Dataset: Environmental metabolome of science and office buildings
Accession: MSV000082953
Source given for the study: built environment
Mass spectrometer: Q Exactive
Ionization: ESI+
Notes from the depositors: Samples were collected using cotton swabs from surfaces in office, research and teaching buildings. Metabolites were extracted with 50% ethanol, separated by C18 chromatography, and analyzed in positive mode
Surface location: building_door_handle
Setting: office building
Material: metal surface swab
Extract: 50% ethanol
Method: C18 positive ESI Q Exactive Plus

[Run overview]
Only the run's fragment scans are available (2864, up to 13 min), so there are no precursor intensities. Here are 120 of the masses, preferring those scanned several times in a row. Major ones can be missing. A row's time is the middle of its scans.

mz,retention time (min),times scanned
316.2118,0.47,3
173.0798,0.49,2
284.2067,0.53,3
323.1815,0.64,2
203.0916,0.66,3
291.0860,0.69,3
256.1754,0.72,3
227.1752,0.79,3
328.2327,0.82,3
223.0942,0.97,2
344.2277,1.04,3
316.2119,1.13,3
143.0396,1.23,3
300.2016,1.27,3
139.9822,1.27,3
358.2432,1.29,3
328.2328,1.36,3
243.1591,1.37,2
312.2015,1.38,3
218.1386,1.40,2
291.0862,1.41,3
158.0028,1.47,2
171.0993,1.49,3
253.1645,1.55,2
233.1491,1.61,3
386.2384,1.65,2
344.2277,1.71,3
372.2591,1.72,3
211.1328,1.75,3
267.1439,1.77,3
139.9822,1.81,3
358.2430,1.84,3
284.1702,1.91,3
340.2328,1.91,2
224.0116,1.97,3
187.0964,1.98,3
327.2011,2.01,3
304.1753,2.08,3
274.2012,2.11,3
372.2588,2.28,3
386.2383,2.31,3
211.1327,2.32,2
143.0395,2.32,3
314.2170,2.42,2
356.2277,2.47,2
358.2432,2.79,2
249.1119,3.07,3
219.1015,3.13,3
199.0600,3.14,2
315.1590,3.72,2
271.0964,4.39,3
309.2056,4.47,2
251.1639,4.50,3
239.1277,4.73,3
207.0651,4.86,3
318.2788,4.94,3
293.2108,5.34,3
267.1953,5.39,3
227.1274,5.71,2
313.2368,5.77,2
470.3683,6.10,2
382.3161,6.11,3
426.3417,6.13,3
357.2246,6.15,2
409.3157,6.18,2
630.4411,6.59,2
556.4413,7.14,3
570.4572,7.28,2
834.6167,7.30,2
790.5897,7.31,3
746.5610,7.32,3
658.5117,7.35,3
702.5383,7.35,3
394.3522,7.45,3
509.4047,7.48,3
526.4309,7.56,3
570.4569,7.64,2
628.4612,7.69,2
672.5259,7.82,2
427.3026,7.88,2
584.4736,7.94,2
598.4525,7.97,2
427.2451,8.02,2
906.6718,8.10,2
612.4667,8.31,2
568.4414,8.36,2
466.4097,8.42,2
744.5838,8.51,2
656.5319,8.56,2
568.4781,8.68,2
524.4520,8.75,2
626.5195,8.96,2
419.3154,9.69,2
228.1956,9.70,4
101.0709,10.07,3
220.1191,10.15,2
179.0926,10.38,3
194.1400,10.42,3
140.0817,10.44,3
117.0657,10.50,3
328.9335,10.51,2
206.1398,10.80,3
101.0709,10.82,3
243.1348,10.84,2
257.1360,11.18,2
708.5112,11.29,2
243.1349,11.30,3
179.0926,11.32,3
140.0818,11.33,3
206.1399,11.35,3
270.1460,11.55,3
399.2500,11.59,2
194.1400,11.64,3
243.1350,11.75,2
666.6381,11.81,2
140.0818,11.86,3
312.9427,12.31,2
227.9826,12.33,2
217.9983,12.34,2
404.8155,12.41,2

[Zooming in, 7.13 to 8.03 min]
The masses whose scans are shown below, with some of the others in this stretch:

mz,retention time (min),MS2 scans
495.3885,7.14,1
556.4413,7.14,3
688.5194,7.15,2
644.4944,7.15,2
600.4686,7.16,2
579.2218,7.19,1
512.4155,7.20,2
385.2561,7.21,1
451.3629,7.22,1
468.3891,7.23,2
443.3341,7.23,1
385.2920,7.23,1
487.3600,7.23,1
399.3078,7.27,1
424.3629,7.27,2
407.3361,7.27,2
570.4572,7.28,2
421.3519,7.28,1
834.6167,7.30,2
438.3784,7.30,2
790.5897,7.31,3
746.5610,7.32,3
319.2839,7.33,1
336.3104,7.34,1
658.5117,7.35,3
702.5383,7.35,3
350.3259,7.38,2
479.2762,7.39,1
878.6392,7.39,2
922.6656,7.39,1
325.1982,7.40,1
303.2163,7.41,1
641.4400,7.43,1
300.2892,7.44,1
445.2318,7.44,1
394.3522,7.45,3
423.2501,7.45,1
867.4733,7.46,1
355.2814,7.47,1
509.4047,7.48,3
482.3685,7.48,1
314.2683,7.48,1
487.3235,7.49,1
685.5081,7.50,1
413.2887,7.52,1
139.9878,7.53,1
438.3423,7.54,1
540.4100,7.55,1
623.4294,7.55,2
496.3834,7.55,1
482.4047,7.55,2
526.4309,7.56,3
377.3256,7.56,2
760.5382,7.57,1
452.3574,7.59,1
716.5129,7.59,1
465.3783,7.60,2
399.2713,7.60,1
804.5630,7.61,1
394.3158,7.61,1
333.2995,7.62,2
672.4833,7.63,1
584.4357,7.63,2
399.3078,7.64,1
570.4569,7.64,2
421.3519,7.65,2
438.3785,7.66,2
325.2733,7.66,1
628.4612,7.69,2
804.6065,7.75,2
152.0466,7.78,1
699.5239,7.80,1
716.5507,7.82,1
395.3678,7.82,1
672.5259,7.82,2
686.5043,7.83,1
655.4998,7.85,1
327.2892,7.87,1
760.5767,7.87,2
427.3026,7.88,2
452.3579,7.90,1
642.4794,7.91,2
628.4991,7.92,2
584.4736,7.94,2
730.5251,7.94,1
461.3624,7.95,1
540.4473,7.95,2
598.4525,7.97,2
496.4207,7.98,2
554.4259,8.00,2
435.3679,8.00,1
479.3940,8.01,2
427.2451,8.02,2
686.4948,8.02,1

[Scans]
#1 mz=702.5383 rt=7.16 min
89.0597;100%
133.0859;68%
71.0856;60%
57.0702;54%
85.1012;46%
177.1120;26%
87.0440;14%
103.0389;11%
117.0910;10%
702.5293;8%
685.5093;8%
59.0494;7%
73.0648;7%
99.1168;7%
Best ion formula, uncertain: C35H76NO12+. A better scan would help confirm this.
Annotated peaks: 57.0702 C4H9+ | 59.0494 C3H7O+ | 71.0856 C5H11+ | 73.0648 C4H9O+ | 85.1012 C6H13+ | 87.0440 C4H7O2+ | 89.0597 C4H9O2+ | 99.1168 C7H15+ | 103.0389 C4H7O3+ | 117.0910 C6H13O2+ | 133.0859 C6H13O3+ | 177.1120 C8H17O4+ | 685.5093 C35H73O12+ loss of NH3 | 702.5293 C35H76NO12+ precursor

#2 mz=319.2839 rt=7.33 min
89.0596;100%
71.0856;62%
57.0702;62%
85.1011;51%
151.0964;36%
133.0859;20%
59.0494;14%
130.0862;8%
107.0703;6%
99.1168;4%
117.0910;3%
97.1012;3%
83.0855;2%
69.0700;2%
Level 2: Triethylene Glycol Monododecyl Ether | C18H38O4 | [M+H]+ | CCCCCCCCCCCCOCCOCCOCCO The spectrum does not place double bonds or branches.
Annotated peaks: 57.0702 C4H9+ | 71.0856 C5H11+ | 85.1011 C6H13+ | 97.1012 C7H13+ | 99.1168 C7H15+ | 107.0703 C4H11O3+ | 151.0964 C6H15O4+

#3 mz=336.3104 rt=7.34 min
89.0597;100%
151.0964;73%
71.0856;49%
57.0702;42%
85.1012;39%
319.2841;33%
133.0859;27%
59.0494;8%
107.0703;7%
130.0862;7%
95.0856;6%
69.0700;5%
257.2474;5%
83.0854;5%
Elutes with scan 2, and the two masses fit one molecule, C18H38O4, as [M+H]+ there and [M+NH4]+ here. [M+NH4]+ of C18H38O4; probably Triethylene Glycol Monododecyl Ether, CCCCCCCCCCCCOCCOCCOCCO or a near isomer. Class: Organooxygen compounds.
Annotated peaks: 57.0702 C4H9+ | 59.0494 C3H7O+ | 69.0700 C5H9+ | 71.0856 C5H11+ | 83.0854 C6H11+ | 85.1012 C6H13+ | 95.0856 C7H11+ | 107.0703 C4H11O3+ | 151.0964 C6H15O4+ | 257.2474 C16H33O2+ | 319.2841 C18H39O4+ loss of NH3

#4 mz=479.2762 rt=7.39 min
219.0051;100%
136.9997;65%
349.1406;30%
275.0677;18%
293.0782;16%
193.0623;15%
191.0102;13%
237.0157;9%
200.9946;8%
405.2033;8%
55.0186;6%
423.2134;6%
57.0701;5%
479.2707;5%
Ranked ion formulas (unconfirmed): C23H44O8P+, score 0.74. If right, neutral C23H43O8P, [M+H]+. Assuming C23H44O8P+: assigned ions: 423.2134 C19H36O8P+, 405.2033 C19H34O7P+, 349.1406 C15H26O7P+, 293.0782 C11H18O7P+, 237.0157 C7H10O7P+, 219.0051 C7H8O6P+, 200.9946 C7H6O5P+, 193.0623 C7H14O4P+, 191.0102 C6H8O5P+, 136.9997 C3H6O4P+, 57.0701 C4H9+, 55.0186 C3H3O+. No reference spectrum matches.

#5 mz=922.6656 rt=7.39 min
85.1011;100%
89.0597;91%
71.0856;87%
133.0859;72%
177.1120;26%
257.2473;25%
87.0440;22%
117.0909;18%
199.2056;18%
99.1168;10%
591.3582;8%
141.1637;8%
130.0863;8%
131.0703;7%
Likely formula C45H92O17 ([M+NH4]+, ion C45H96NO17+).
Annotated peaks: 71.0856 C5H11+ | 85.1011 C6H13+ | 87.0440 C4H7O2+ | 89.0597 C4H9O2+ | 99.1168 C7H15+ | 117.0909 C6H13O2+ | 131.0703 C6H11O3+ | 133.0859 C6H13O3+ | 141.1637 C10H21+ | 177.1120 C8H17O4+ | 199.2056 C13H27O+ | 257.2473 C16H33O2+ | 591.3582 C26H55O14+
Structure candidates for C45H92O17 [M+NH4]+, most likely first: CCCCCCCCCCOCC(C)OCC(C)OCC(C)OCCOCCOCCOCCOCCOCCOCCOCCOCCOCCOCCOCCOCCO (in silico): 0.17 | none of these: 0.83

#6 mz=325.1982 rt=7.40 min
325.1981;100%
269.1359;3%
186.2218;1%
Best ion formula, uncertain: C16H30NaO5+. A better scan would help confirm this.
Annotated peaks: 269.1359 C12H22NaO5+ loss of C4H8 | 325.1981 C16H30NaO5+ precursor

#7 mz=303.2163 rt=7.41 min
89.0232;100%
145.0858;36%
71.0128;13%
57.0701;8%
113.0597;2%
[M+H]+ of C16H30O5; best candidate, uncertain: dibutyl 2-butoxybutanedioate, CCCCOC(=O)CC(OCCCC)C(=O)OCCCC.
Annotated peaks: 57.0701 C4H9+ | 71.0128 C3H3O2+ | 89.0232 C3H5O3+ | 145.0858 C7H13O3+
Structure candidates for C16H30O5 [M+H]+, most likely first: dibutyl 2-butoxybutanedioate, CCCCOC(=O)CC(OCCCC)C(=O)OCCCC: 0.60 | bis(2-methylpropyl) 2-(2-methylpropoxy)butanedioate, CC(C)COC(=O)CC(OCC(C)C)C(=O)OCC(C)C: 0.09 | none of these: 0.31

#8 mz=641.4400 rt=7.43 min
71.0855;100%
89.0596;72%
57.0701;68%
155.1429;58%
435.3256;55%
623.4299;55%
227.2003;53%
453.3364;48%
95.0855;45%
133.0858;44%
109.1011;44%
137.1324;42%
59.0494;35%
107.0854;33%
Best ion formula, uncertain: C39H61O7+. A better scan would help confirm this.
Annotated peaks: 57.0701 C4H9+ | 59.0494 C3H7O+ | 71.0855 C5H11+ | 95.0855 C7H11+ | 107.0854 C8H11+ | 109.1011 C8H13+ | 137.1324 C10H17+ | 155.1429 C10H19O+ | 227.2003 C14H27O2+ | 435.3256 C30H43O2+ | 453.3364 C30H45O3+ | 623.4299 C39H59O6+ loss of H2O

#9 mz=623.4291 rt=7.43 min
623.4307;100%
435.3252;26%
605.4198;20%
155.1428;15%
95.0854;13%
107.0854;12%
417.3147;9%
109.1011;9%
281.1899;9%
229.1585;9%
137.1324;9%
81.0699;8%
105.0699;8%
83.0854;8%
Best ion formula, uncertain: C39H59O6+.
Annotated peaks: 81.0699 C6H9+ | 83.0854 C6H11+ | 95.0854 C7H11+ | 105.0699 C8H9+ | 107.0854 C8H11+ | 109.1011 C8H13+ | 137.1324 C10H17+ | 155.1428 C10H19O+ | 229.1585 C16H21O+ | 281.1899 C20H25O+ | 417.3147 C30H41O+ | 435.3252 C30H43O2+ | 605.4198 C39H57O5+ loss of H2O | 623.4307 C39H59O6+ precursor

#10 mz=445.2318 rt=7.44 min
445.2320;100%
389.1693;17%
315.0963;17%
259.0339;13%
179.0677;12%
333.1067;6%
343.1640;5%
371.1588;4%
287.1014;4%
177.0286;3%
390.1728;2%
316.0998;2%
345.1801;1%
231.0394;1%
[M+Na]+ of C20H39O7P; best candidate, uncertain: dibutyl 2-dibutoxyphosphorylbutanedioate, CCCCOC(=O)CC(C(=O)OCCCC)P(=O)(OCCCC)OCCCC. Class: Organic phosphonic acids and derivatives.
Annotated peaks: 177.0286 C4H11NaO4P+ | 179.0677 C8H12NaO3+ | 231.0394 C7H13NaO5P+ | 259.0339 C8H13NaO6P+ | 287.1014 C11H21NaO5P+ | 315.0963 C12H21NaO6P+ | 333.1067 C12H23NaO7P+ | 343.1640 C15H29NaO5P+ | 345.1801 C15H31NaO5P+ | 371.1588 C16H29NaO6P+ loss of C4H10O | 389.1693 C16H31NaO7P+ loss of C4H8 | 445.2320 C20H39NaO7P+ precursor
Structure candidates for C20H39O7P [M+Na]+, most likely first: dibutyl 2-dibutoxyphosphorylbutanedioate, CCCCOC(=O)CC(C(=O)OCCCC)P(=O)(OCCCC)OCCCC: 0.54 | CC(C)COC(=O)CC(C(=O)OCC(C)C)P(=O)(OCC(C)C)OCC(C)C (in silico): 0.06 | none of these: 0.40

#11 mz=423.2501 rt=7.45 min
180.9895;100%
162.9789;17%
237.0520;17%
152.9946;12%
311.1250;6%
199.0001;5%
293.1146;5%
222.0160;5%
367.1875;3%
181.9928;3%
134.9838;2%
Comes out with scan 10, and the two masses fit one molecule, C20H39O7P, as [M+Na]+ there and [M+H]+ here. [M+H]+ of C20H39O7P, probably dibutyl 2-dibutoxyphosphorylbutanedioate, CCCCOC(=O)CC(C(=O)OCCCC)P(=O)(OCCCC)OCCCC.
Annotated peaks: 152.9946 C3H6O5P+ | 162.9789 C4H4O5P+ | 180.9895 C4H6O6P+ | 199.0001 C4H8O7P+ | 237.0520 C8H14O6P+ | 293.1146 C12H22O6P+ | 311.1250 C12H24O7P+
Structure candidates for C20H39O7P [M+H]+, most likely first: dibutyl 2-dibutoxyphosphorylbutanedioate, CCCCOC(=O)CC(C(=O)OCCCC)P(=O)(OCCCC)OCCCC: 0.75 | none of these: 0.25

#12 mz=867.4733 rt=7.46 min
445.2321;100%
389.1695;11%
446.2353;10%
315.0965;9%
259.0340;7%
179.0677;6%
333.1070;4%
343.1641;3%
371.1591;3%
Elutes with scan 11, and together they fit one molecule, C20H39O7P, as [M+H]+ there and [2M+Na]+ here. That would make the ion C40H78NaO14P2+.
Annotated peaks: 179.0677 C8H12NaO3+ | 259.0340 C8H13NaO6P+ | 315.0965 C12H21NaO6P+ | 389.1695 C16H31NaO7P+ | 445.2321 C20H39NaO7P+

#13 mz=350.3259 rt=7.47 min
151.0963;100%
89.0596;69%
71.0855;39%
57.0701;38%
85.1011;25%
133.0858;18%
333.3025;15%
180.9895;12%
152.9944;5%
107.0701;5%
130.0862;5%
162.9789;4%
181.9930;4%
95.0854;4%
Tentatively 2-[2-(2-tridecoxyethoxy)ethoxy]ethanol, CCCCCCCCCCCCCOCCOCCOCCO or a related isomer (C19H40O4, [M+NH4]+). Class: Organooxygen compounds.
Annotated peaks: 57.0701 C4H9+ | 71.0855 C5H11+ | 85.1011 C6H13+ | 107.0701 C4H11O3+ | 151.0963 C6H15O4+

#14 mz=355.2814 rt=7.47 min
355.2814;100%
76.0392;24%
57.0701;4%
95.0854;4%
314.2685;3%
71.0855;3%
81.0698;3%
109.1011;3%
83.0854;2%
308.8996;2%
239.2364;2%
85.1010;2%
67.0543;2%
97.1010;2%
Best ion formula, uncertain: C19H40NaO4+. A better scan would help confirm this.

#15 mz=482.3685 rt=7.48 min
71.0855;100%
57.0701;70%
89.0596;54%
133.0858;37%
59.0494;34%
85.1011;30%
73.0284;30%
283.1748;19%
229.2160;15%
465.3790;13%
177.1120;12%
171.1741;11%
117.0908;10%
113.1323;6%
Likely formula C24H48O8 ([M+NH4]+, ion C24H52NO8+).
Annotated peaks: 57.0701 C4H9+ | 59.0494 C3H7O+ | 71.0855 C5H11+ | 73.0284 C3H5O2+ | 85.1011 C6H13+ | 89.0596 C4H9O2+ | 113.1323 C8H17+ | 117.0908 C6H13O2+ | 133.0858 C6H13O3+ | 171.1741 C11H23O+ | 177.1120 C8H17O4+ | 229.2160 C14H29O2+ | 283.1748 C12H27O7+

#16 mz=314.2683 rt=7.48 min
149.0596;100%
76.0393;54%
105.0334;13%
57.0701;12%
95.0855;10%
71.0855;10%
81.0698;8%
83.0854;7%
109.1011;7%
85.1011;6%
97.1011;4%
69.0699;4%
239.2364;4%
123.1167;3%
[M+H]+ of C18H35NO3; probably N-palmitoylglycine, CCCCCCCCCCCCCCCC(=O)NCC(=O)O or a near isomer.

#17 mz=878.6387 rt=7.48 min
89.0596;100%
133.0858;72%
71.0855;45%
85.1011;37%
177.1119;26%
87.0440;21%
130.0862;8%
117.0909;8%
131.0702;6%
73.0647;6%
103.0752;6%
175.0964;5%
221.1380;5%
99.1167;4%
Tentatively CCCCCCCCCCCCCOCCOCCOCCOCCOCCOCCOCCOCCOCCOCCOCCOCCOCCOCCOCCO or a related isomer (C43H88O16, [M+NH4]+).
Annotated peaks: 71.0855 C5H11+ | 73.0647 C4H9O+ | 85.1011 C6H13+ | 87.0440 C4H7O2+ | 89.0596 C4H9O2+ | 99.1167 C7H15+ | 103.0752 C5H11O2+ | 117.0909 C6H13O2+ | 131.0702 C6H11O3+ | 133.0858 C6H13O3+ | 175.0964 C8H15O4+ | 177.1119 C8H17O4+ | 221.1380 C10H21O5+
Structure candidates for C43H88O16 [M+NH4]+, most likely first: CCCCCCCCCCCCCOCCOCCOCCOCCOCCOCCOCCOCCOCCOCCOCCOCCOCCOCCOCCO: 0.28 | CC(C)CCCCCCCCCCOCCOCCOCCOCCOCCOCCOCCOCCOCCOCCOCCOCCOCCOCCOCCO: 0.07 | none of these: 0.65

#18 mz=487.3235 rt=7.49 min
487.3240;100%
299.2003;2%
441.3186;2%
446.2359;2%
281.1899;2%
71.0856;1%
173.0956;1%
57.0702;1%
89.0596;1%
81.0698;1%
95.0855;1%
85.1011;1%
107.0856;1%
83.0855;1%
Comes out with scan 15, and together they fit one molecule, C24H48O8, as [M+NH4]+ there and [M+Na]+ here. So this ion is probably C24H48NaO8+.
Annotated peaks: 57.0702 C4H9+ | 71.0856 C5H11+ | 81.0698 C6H9+ | 83.0855 C6H11+ | 85.1011 C6H13+ | 89.0596 C4H9O2+ | 95.0855 C7H11+ | 107.0856 C8H11+ | 173.0956 C12H13O+ | 441.3186 C23H46NaO6+ loss of CH2O2 | 487.3240 C24H48NaO8+ precursor

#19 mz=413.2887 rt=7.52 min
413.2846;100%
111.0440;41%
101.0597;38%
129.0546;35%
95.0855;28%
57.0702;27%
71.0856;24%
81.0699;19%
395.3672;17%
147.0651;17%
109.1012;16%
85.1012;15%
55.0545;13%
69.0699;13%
Ranked ion formulas (unconfirmed): C23H41O6+, score 0.55. If right, neutral C23H40O6, [M+H]+. Assuming C23H41O6+: fragment formulas: 147.0651 C6H11O4+, 129.0546 C6H9O3+, 111.0440 C6H7O2+, 109.1012 C8H13+, 101.0597 C5H9O2+, 95.0855 C7H11+, 85.1012 C6H13+, 81.0699 C6H9+, 71.0856 C5H11+, 69.0699 C5H9+, 57.0702 C4H9+, 55.0545 C4H7+. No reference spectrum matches.

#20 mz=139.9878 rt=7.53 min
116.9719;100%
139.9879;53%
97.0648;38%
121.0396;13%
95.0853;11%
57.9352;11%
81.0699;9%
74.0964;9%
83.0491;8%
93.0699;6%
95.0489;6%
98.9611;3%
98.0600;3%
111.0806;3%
Reads as inorganic or metal-containing ion. A better scan would help confirm this.

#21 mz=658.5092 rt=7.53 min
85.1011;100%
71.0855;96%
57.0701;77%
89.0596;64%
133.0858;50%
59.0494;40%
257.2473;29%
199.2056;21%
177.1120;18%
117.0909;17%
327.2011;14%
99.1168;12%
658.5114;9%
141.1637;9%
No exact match. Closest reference: Polidocanol, CCCCCCCCCCCCOCCOCCOCCOCCOCCOCCOCCOCCOCCO ([M+NH4]+ 600.4681), shifted by +58.0419 (+C3H6O). Formula C33H68O11, [M+NH4]+. The formula is firmer than the structure.
Annotated peaks: 57.0701 C4H9+ | 71.0855 C5H11+ | 85.1011 C6H13+ | 89.0596 C4H9O2+ | 99.1168 C7H15+ | 117.0909 C6H13O2+ | 133.0858 C6H13O3+ | 177.1120 C8H17O4+ | 257.2473 C16H33O2+ | 327.2011 C14H31O8+ | 658.5114 C33H72NO11+ precursor

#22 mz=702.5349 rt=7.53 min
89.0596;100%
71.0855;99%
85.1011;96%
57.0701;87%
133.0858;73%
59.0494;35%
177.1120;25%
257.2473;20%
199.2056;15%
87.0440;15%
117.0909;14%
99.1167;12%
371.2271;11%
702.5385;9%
Likely formula C35H72O12 ([M+NH4]+, ion C35H76NO12+). Class: Organooxygen compounds.
Annotated peaks: 57.0701 C4H9+ | 59.0494 C3H7O+ | 71.0855 C5H11+ | 85.1011 C6H13+ | 87.0440 C4H7O2+ | 89.0596 C4H9O2+ | 99.1167 C7H15+ | 117.0909 C6H13O2+ | 133.0858 C6H13O3+ | 177.1120 C8H17O4+ | 199.2056 C13H27O+ | 257.2473 C16H33O2+ | 371.2271 C16H35O9+ | 702.5385 C35H76NO12+ precursor
Structure candidates for C35H72O12 [M+NH4]+, most likely first: CCCCCCCCCCOCC(C)OCC(C)OCC(C)OCCOCCOCCOCCOCCOCCOCCOCCO (in silico): 0.15 | CCCCCCCCCCCCCOCCOCCOCCOCCOCCOCCOCCOCCOCCOCCOCCO: 0.04 | none of these: 0.81

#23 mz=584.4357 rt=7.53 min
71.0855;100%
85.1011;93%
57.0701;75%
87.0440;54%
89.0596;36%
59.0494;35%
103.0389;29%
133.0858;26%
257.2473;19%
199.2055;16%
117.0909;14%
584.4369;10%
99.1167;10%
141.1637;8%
Likely formula C29H58O10 ([M+NH4]+, ion C29H62NO10+).
Annotated peaks: 57.0701 C4H9+ | 59.0494 C3H7O+ | 71.0855 C5H11+ | 85.1011 C6H13+ | 87.0440 C4H7O2+ | 89.0596 C4H9O2+ | 99.1167 C7H15+ | 103.0389 C4H7O3+ | 117.0909 C6H13O2+ | 133.0858 C6H13O3+ | 141.1637 C10H21+ | 199.2055 C13H27O+ | 257.2473 C16H33O2+ | 584.4369 C29H62NO10+ precursor

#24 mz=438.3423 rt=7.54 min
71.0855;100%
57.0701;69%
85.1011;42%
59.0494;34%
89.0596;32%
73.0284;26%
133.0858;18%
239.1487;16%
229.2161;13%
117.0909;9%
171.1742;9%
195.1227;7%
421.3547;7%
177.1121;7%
Likely formula C22H44O7 ([M+NH4]+, ion C22H48NO7+).
Annotated peaks: 57.0701 C4H9+ | 59.0494 C3H7O+ | 71.0855 C5H11+ | 73.0284 C3H5O2+ | 85.1011 C6H13+ | 89.0596 C4H9O2+ | 117.0909 C6H13O2+ | 133.0858 C6H13O3+ | 171.1742 C11H23O+ | 177.1121 C8H17O4+ | 195.1227 C8H19O5+ | 229.2161 C14H29O2+ | 239.1487 C10H23O6+

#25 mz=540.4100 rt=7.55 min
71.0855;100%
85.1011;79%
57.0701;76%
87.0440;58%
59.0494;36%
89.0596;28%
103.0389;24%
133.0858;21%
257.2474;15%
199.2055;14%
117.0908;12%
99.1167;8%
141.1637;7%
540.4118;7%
Tentatively CCCCCCCCCCCCCOCCOCCOCCOCCOCCOCCOCC(=O)O or a related isomer (C27H54O9, [M+NH4]+). Class: Carboxylic acids and derivatives.
Annotated peaks: 57.0701 C4H9+ | 59.0494 C3H7O+ | 71.0855 C5H11+ | 85.1011 C6H13+ | 87.0440 C4H7O2+ | 89.0596 C4H9O2+ | 99.1167 C7H15+ | 103.0389 C4H7O3+ | 117.0908 C6H13O2+ | 133.0858 C6H13O3+ | 141.1637 C10H21+ | 199.2055 C13H27O+ | 257.2474 C16H33O2+ | 540.4118 C27H58NO9+ precursor

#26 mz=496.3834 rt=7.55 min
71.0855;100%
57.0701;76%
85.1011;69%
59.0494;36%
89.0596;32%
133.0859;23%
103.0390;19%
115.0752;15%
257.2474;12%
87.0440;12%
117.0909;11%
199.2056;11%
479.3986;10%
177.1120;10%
Best ion formula, uncertain: C25H54NO8+.
Annotated peaks: 57.0701 C4H9+ | 59.0494 C3H7O+ | 71.0855 C5H11+ | 85.1011 C6H13+ | 87.0440 C4H7O2+ | 89.0596 C4H9O2+ | 103.0390 C4H7O3+ | 115.0752 C6H11O2+ | 117.0909 C6H13O2+ | 133.0859 C6H13O3+ | 177.1120 C8H17O4+ | 199.2056 C13H27O+ | 257.2474 C16H33O2+

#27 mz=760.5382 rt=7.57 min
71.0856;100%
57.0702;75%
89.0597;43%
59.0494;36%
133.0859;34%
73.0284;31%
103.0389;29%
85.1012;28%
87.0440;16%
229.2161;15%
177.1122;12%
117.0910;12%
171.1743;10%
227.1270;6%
Tentatively CCCCCCCCCCCCCOCCOCCOCCOCCOCCOCCOCCOCCOCCOCCOCCOCC(=O)O or a related isomer (C37H74O14, [M+NH4]+). Class: Carboxylic acids and derivatives.
Annotated peaks: 57.0702 C4H9+ | 59.0494 C3H7O+ | 71.0856 C5H11+ | 73.0284 C3H5O2+ | 85.1012 C6H13+ | 87.0440 C4H7O2+ | 89.0597 C4H9O2+ | 103.0389 C4H7O3+ | 117.0910 C6H13O2+ | 133.0859 C6H13O3+ | 171.1743 C11H23O+ | 177.1122 C8H17O4+ | 227.1270 C12H19O4+ | 229.2161 C14H29O2+

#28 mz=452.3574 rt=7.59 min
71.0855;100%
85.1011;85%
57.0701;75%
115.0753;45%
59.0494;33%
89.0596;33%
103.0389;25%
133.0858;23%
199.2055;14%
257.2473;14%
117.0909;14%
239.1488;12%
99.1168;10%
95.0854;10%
Likely formula C23H46O7 ([M+NH4]+, ion C23H50NO7+).
Annotated peaks: 57.0701 C4H9+ | 59.0494 C3H7O+ | 71.0855 C5H11+ | 85.1011 C6H13+ | 89.0596 C4H9O2+ | 95.0854 C7H11+ | 99.1168 C7H15+ | 103.0389 C4H7O3+ | 115.0753 C6H11O2+ | 117.0909 C6H13O2+ | 133.0858 C6H13O3+ | 199.2055 C13H27O+ | 239.1488 C10H23O6+ | 257.2473 C16H33O2+

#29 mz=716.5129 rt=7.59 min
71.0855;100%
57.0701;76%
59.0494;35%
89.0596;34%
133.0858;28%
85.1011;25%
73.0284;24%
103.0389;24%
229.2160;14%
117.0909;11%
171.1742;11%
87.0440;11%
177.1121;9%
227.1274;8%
Tentatively CCCCCCCCCCCCCOCCOCCOCCOCCOCCOCCOCCOCCOCCOCCOCC(=O)O or a related isomer (C35H70O13, [M+NH4]+). Class: Carboxylic acids and derivatives.
Annotated peaks: 57.0701 C4H9+ | 59.0494 C3H7O+ | 71.0855 C5H11+ | 73.0284 C3H5O2+ | 85.1011 C6H13+ | 87.0440 C4H7O2+ | 89.0596 C4H9O2+ | 103.0389 C4H7O3+ | 117.0909 C6H13O2+ | 133.0858 C6H13O3+ | 171.1742 C11H23O+ | 177.1121 C8H17O4+ | 227.1274 C12H19O4+ | 229.2160 C14H29O2+

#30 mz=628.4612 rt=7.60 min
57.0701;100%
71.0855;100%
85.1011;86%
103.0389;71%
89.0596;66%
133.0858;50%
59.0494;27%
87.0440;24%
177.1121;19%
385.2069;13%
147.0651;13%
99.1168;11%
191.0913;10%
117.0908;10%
Tentatively CCCCCCCCCCCCCOCCOCCOCCOCCOCCOCCOCCOCCOCC(=O)O or a related isomer (C31H62O11, [M+NH4]+). Class: Carboxylic acids and derivatives.
Annotated peaks: 57.0701 C4H9+ | 59.0494 C3H7O+ | 71.0855 C5H11+ | 85.1011 C6H13+ | 87.0440 C4H7O2+ | 89.0596 C4H9O2+ | 99.1168 C7H15+ | 103.0389 C4H7O3+ | 117.0908 C6H13O2+ | 133.0858 C6H13O3+ | 147.0651 C6H11O4+ | 177.1121 C8H17O4+ | 191.0913 C8H15O5+ | 385.2069 C16H33O10+

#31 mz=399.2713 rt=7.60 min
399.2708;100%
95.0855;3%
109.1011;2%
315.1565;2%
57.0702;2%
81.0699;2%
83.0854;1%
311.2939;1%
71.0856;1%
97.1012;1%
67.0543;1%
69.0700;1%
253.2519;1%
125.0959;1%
Likely formula C20H40O6 ([M+Na]+, ion C20H40NaO6+). This ion alone may not settle the call.
Annotated peaks: 57.0702 C4H9+ | 67.0543 C5H7+ | 69.0700 C5H9+ | 71.0856 C5H11+ | 81.0699 C6H9+ | 83.0854 C6H11+ | 95.0855 C7H11+ | 97.1012 C7H13+ | 109.1011 C8H13+ | 125.0959 C8H13O+ | 253.2519 C17H33O+ | 399.2708 C20H40NaO6+ precursor

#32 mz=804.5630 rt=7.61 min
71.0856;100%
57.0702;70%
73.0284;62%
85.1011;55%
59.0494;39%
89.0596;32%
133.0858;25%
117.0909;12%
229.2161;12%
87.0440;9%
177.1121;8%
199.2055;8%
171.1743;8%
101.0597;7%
Small ions: 171.1743 C11H23O+, 133.0858 C6H13O3+, 117.0909 C6H13O2+, 101.0597 C5H9O2+, 89.0596 C4H9O2+, 87.0440 C4H7O2+, 85.1011 C6H13+, 73.0284 C3H5O2+, 71.0856 C5H11+, 59.0494 C3H7O+, 57.0702 C4H9+. Often a marker: 133.0858 (polyethylene glycol unit), 89.0596 (polyethylene glycol unit); isomers are possible. No confident formula. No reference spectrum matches.

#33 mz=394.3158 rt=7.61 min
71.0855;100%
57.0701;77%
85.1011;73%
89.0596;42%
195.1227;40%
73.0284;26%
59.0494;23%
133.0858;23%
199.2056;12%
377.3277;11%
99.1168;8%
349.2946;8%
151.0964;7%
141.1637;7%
Appears at about the same time as scan 31, and together they fit one molecule, C20H40O6, as [M+Na]+ there and [M+NH4]+ here. The ion is then C20H44NO6+.
Annotated peaks: 57.0701 C4H9+ | 59.0494 C3H7O+ | 71.0855 C5H11+ | 73.0284 C3H5O2+ | 85.1011 C6H13+ | 89.0596 C4H9O2+ | 99.1168 C7H15+ | 133.0858 C6H13O3+ | 141.1637 C10H21+ | 151.0964 C6H15O4+ | 195.1227 C8H19O5+ | 199.2056 C13H27O+ | 349.2946 C19H41O5+ loss of CH3NO

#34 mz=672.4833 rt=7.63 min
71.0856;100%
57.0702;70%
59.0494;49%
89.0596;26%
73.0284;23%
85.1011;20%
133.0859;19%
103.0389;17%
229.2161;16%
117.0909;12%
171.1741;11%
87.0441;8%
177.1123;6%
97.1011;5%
Small ions: 171.1741 C11H23O+, 133.0859 C6H13O3+, 117.0909 C6H13O2+, 103.0389 C4H7O3+, 89.0596 C4H9O2+, 87.0441 C4H7O2+, 85.1011 C6H13+, 73.0284 C3H5O2+, 71.0856 C5H11+, 59.0494 C3H7O+, 57.0702 C4H9+. Often a marker: 133.0859 (polyethylene glycol unit), 89.0596 (polyethylene glycol unit); isomers are possible. No confident formula. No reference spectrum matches.

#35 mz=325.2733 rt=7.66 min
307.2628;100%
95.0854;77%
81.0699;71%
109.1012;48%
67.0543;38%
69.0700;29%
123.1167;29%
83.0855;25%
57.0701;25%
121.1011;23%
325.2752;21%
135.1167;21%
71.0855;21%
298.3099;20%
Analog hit: FA 16:1 | [M+H]+ | delta +70.0419 | +C4H6O. Ion C20H37O3+, neutral C20H36O3. Treat the relationship as a lead only.
Annotated peaks: 57.0701 C4H9+ | 67.0543 C5H7+ | 69.0700 C5H9+ | 71.0855 C5H11+ | 81.0699 C6H9+ | 83.0855 C6H11+ | 95.0854 C7H11+ | 109.1012 C8H13+ | 121.1011 C9H13+ | 123.1167 C9H15+ | 135.1167 C10H15+ | 307.2628 C20H35O2+ loss of H2O | 325.2752 C20H37O3+ precursor

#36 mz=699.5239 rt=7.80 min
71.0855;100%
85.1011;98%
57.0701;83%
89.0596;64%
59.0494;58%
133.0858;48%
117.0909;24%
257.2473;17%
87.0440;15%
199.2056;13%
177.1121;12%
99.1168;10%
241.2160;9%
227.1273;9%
Ion formula C36H75O12+; adduct and structure open. Class: Organooxygen compounds.
Annotated peaks: 57.0701 C4H9+ | 59.0494 C3H7O+ | 71.0855 C5H11+ | 85.1011 C6H13+ | 87.0440 C4H7O2+ | 89.0596 C4H9O2+ | 99.1168 C7H15+ | 117.0909 C6H13O2+ | 133.0858 C6H13O3+ | 177.1121 C8H17O4+ | 199.2056 C13H27O+ | 227.1273 C12H19O4+ | 241.2160 C15H29O2+ | 257.2473 C16H33O2+

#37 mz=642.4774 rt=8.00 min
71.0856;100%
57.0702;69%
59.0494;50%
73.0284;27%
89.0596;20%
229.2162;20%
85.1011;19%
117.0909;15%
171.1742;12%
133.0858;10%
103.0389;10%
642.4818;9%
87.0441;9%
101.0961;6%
Likely formula C32H64O11 ([M+NH4]+, ion C32H68NO11+).
Annotated peaks: 57.0702 C4H9+ | 59.0494 C3H7O+ | 71.0856 C5H11+ | 73.0284 C3H5O2+ | 85.1011 C6H13+ | 87.0441 C4H7O2+ | 89.0596 C4H9O2+ | 101.0961 C6H13O+ | 103.0389 C4H7O3+ | 117.0909 C6H13O2+ | 133.0858 C6H13O3+ | 171.1742 C11H23O+ | 229.2162 C14H29O2+ | 642.4818 C32H68NO11+ precursor
Structure candidates for C32H64O11 [M+NH4]+, most likely first: CCCCCCCCCCCCCOCCOCCOCCOCCOCCOCCOCCOCCOCCOC=O (in silico): 0.15 | CCCCCCCCCCCCCOCCOCCOCCOCCOCCOCCOCCOCCOCCC(=O)O: 0.05 | none of these: 0.80

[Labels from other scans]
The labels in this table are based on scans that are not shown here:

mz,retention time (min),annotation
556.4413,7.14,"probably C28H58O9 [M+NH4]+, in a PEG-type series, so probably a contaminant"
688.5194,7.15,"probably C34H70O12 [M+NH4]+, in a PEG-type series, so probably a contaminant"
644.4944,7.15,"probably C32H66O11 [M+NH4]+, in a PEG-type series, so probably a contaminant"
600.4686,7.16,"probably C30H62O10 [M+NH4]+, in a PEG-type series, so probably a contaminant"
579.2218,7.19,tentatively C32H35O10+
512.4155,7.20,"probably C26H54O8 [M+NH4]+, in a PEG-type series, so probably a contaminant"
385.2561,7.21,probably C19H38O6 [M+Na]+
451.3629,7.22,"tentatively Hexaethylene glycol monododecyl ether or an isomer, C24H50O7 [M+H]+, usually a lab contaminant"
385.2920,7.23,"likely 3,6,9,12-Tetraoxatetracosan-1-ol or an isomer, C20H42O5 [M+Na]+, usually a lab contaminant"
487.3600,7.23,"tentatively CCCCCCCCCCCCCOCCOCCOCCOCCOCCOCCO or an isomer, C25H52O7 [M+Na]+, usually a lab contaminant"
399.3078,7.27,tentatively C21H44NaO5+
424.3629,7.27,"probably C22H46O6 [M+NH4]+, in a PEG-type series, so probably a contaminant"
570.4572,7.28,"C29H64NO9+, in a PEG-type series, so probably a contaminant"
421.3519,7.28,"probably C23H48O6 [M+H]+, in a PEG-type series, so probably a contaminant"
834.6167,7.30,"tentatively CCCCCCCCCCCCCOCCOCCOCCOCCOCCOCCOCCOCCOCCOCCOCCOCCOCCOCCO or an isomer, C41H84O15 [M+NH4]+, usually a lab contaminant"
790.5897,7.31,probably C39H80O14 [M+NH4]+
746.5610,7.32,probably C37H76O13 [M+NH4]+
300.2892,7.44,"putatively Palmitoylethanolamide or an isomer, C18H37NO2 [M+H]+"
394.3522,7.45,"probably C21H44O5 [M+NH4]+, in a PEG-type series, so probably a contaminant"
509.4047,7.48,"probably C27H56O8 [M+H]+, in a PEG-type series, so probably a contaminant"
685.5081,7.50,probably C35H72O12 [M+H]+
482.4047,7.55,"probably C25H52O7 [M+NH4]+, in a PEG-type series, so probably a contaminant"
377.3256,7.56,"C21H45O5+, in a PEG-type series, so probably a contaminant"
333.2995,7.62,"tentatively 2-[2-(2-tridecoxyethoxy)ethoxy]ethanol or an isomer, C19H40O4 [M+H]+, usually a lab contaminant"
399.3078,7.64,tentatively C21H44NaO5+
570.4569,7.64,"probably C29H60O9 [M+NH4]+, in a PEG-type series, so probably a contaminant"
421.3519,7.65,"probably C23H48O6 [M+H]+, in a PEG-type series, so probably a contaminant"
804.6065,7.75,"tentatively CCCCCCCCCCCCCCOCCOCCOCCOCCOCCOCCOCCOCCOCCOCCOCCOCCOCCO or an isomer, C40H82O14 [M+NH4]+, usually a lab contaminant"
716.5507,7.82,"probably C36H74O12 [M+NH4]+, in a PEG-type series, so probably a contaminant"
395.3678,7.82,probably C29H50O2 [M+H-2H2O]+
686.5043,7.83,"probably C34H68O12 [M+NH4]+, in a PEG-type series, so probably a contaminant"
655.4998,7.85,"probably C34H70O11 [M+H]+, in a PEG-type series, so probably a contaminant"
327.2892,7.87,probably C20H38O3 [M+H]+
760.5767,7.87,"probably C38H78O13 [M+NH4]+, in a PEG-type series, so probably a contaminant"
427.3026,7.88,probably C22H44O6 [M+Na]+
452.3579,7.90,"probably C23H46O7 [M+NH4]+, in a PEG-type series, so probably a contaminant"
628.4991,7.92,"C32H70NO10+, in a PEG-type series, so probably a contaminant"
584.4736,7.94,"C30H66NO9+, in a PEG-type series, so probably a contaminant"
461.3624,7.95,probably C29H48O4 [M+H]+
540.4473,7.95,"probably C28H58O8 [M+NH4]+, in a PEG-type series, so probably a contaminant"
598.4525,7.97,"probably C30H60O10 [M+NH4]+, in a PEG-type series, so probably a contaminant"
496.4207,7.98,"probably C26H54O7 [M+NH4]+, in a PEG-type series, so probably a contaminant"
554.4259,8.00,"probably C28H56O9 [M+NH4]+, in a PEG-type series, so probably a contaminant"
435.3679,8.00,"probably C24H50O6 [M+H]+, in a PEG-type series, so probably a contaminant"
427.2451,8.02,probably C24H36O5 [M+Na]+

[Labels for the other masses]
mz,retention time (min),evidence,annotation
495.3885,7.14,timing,"probably [M+H]+ of the molecule that gives 512.4155 (C26H54O8), in a PEG-type series, so probably a contaminant"
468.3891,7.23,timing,"probably [M+NH4]+ of the molecule that gives 451.3629 (tentatively Hexaethylene glycol monododecyl ether or an isomer), usually a lab contaminant"
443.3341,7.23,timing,"probably [M+Na]+ of the molecule that gives 421.3519 (C23H48O6), in a PEG-type series, so probably a contaminant"
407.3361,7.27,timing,"probably [M+H]+ of the molecule that gives 424.3629 (C22H46O6), in a PEG-type series, so probably a contaminant"
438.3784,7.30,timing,"probably [M+NH4]+ of the molecule that gives 421.3519 (C23H48O6), in a PEG-type series, so probably a contaminant"
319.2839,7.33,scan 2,"putatively Triethylene Glycol Monododecyl Ether or an isomer, C18H38O4 [M+H]+, usually a lab contaminant"
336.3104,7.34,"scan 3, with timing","probably [M+NH4]+ of the molecule that gives 319.2839 (putatively Triethylene Glycol Monododecyl Ether or an isomer), usually a lab contaminant"
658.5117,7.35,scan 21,probably C33H68O11 [M+NH4]+
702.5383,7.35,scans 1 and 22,probably C35H72O12 [M+NH4]+
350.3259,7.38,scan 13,"tentatively 2-[2-(2-tridecoxyethoxy)ethoxy]ethanol or an isomer, C19H40O4 [M+NH4]+, usually a lab contaminant"
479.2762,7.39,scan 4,no label
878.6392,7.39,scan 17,"tentatively CCCCCCCCCCCCCOCCOCCOCCOCCOCCOCCOCCOCCOCCOCCOCCOCCOCCOCCOCCO or an isomer, C43H88O16 [M+NH4]+, usually a lab contaminant"
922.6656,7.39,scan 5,probably C45H92O17 [M+NH4]+
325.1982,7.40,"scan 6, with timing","probably [M+Na]+ of the molecule that gives 303.2163 (tentatively dibutyl 2-butoxybutanedioate), usually a lab contaminant"
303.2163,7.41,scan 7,"tentatively dibutyl 2-butoxybutanedioate, C16H30O5 [M+H]+, usually a lab contaminant"
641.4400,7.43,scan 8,tentatively C39H61O7+
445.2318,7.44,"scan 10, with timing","probably [M+Na]+ of the molecule that gives 423.2501 (likely dibutyl 2-dibutoxyphosphorylbutanedioate), usually a lab contaminant"
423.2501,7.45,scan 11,"likely dibutyl 2-dibutoxyphosphorylbutanedioate, C20H39O7P [M+H]+, usually a lab contaminant"
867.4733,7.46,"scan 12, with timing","probably [2M+Na]+ of the molecule that gives 423.2501 (likely dibutyl 2-dibutoxyphosphorylbutanedioate), usually a lab contaminant"
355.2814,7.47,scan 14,tentatively C19H40NaO4+
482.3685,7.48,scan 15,probably C24H48O8 [M+NH4]+
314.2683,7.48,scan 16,"likely N-palmitoylglycine or an isomer, C18H35NO3 [M+H]+"
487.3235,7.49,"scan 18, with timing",probably [M+Na]+ of the molecule that gives 482.3685 (C24H48O8)
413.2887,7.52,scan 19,no label
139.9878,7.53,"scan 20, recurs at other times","probably an inorganic or metal-containing ion (perhaps background, or a peak's tail)"
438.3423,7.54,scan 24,probably C22H44O7 [M+NH4]+
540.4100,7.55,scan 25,"tentatively CCCCCCCCCCCCCOCCOCCOCCOCCOCCOCCOCC(=O)O or an isomer, C27H54O9 [M+NH4]+, usually a lab contaminant"
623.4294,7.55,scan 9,tentatively C39H59O6+
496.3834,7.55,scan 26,"tentatively C25H54NO8+, in a PEG-type series, so probably a contaminant"
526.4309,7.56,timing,"probably [M+NH4]+ of the molecule that gives 509.4047 (C27H56O8), in a PEG-type series, so probably a contaminant"
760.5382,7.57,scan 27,"tentatively CCCCCCCCCCCCCOCCOCCOCCOCCOCCOCCOCCOCCOCCOCCOCCOCC(=O)O or an isomer, C37H74O14 [M+NH4]+, usually a lab contaminant"
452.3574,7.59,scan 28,"probably C23H46O7 [M+NH4]+, in a PEG-type series, so probably a contaminant"
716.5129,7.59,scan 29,"tentatively CCCCCCCCCCCCCOCCOCCOCCOCCOCCOCCOCCOCCOCCOCCOCC(=O)O or an isomer, C35H70O13 [M+NH4]+, usually a lab contaminant"
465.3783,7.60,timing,"probably [M+H]+ of the molecule that gives 482.4047 (C25H52O7), in a PEG-type series, so probably a contaminant"
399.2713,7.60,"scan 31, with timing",probably [M+Na]+ of the molecule that gives 394.3158 (C20H40O6)
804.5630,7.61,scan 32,no label
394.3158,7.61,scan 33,probably C20H40O6 [M+NH4]+
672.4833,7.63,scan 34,no label
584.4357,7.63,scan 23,"probably C29H58O10 [M+NH4]+, in a PEG-type series, so probably a contaminant"
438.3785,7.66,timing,"probably [M+NH4]+ of the molecule that gives 421.3519 (C23H48O6), in a PEG-type series, so probably a contaminant"
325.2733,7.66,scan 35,probably C20H36O3 [M+H]+
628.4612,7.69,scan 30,"tentatively CCCCCCCCCCCCCOCCOCCOCCOCCOCCOCCOCCOCCOCC(=O)O or an isomer, C31H62O11 [M+NH4]+, usually a lab contaminant"
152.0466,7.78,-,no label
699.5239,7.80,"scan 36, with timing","probably [M+H]+ of the molecule that gives 716.5507 (C36H74O12), in a PEG-type series, so probably a contaminant"
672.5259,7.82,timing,"probably [M+NH4]+ of the molecule that gives 655.4998 (C34H70O11), in a PEG-type series, so probably a contaminant"
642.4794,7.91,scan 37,"probably C32H64O11 [M+NH4]+, in a PEG-type series, so probably a contaminant"
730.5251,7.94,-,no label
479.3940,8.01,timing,"probably [M+H]+ of the molecule that gives 496.4207 (C26H54O7), in a PEG-type series, so probably a contaminant"
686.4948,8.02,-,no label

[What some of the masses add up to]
- At 7.20 min, 2 masses probably come from one molecule, C26H54O8, in a PEG-type series, so probably a contaminant: 512.4155 [M+NH4]+ and 495.3885 [M+H]+.
- At 7.22 min, 2 masses probably come from one molecule, tentatively Hexaethylene glycol monododecyl ether or an isomer (C24H50O7), usually a lab contaminant: 451.3629 [M+H]+ and 468.3891 [M+NH4]+.
- At 7.27 min, 2 masses probably come from one molecule, C22H46O6, in a PEG-type series, so probably a contaminant: 424.3629 [M+NH4]+ and 407.3361 [M+H]+.
- At 7.28 min, 3 masses probably come from one molecule, C23H48O6, in a PEG-type series, so probably a contaminant: 421.3519 [M+H]+, 443.3341 [M+Na]+ and 438.3784 [M+NH4]+.
- At 7.33 min, 2 masses probably come from one molecule, putatively Triethylene Glycol Monododecyl Ether or an isomer (C18H38O4), usually a lab contaminant: 319.2839 [M+H]+ and 336.3104 [M+NH4]+.
- At 7.41 min, 2 masses probably come from one molecule, tentatively dibutyl 2-butoxybutanedioate (C16H30O5), usually a lab contaminant: 303.2163 [M+H]+ and 325.1982 [M+Na]+.
- At 7.45 min, 3 masses probably come from one molecule, likely dibutyl 2-dibutoxyphosphorylbutanedioate (C20H39O7P), usually a lab contaminant: 423.2501 [M+H]+, 445.2318 [M+Na]+ and 867.4733 [2M+Na]+.
- At 7.48 min, 2 masses probably come from one molecule, C27H56O8, in a PEG-type series, so probably a contaminant: 509.4047 [M+H]+ and 526.4309 [M+NH4]+.
- At 7.48 min, 2 masses probably come from one molecule, C24H48O8: 482.3685 [M+NH4]+ and 487.3235 [M+Na]+.
- At 7.55 min, 2 masses probably come from one molecule, C25H52O7, in a PEG-type series, so probably a contaminant: 482.4047 [M+NH4]+ and 465.3783 [M+H]+.
- At 7.61 min, 2 masses probably come from one molecule, C20H40O6: 394.3158 [M+NH4]+ and 399.2713 [M+Na]+.
- At 7.65 min, 2 masses probably come from one molecule, C23H48O6, in a PEG-type series, so probably a contaminant: 421.3519 [M+H]+ and 438.3785 [M+NH4]+.
- At 7.82 min, 2 masses probably come from one molecule, C36H74O12, in a PEG-type series, so probably a contaminant: 716.5507 [M+NH4]+ and 699.5239 [M+H]+.
- At 7.85 min, 2 masses probably come from one molecule, C34H70O11, in a PEG-type series, so probably a contaminant: 655.4998 [M+H]+ and 672.5259 [M+NH4]+.
- At 7.98 min, 2 masses probably come from one molecule, C26H54O7, in a PEG-type series, so probably a contaminant: 496.4207 [M+NH4]+ and 479.3940 [M+H]+.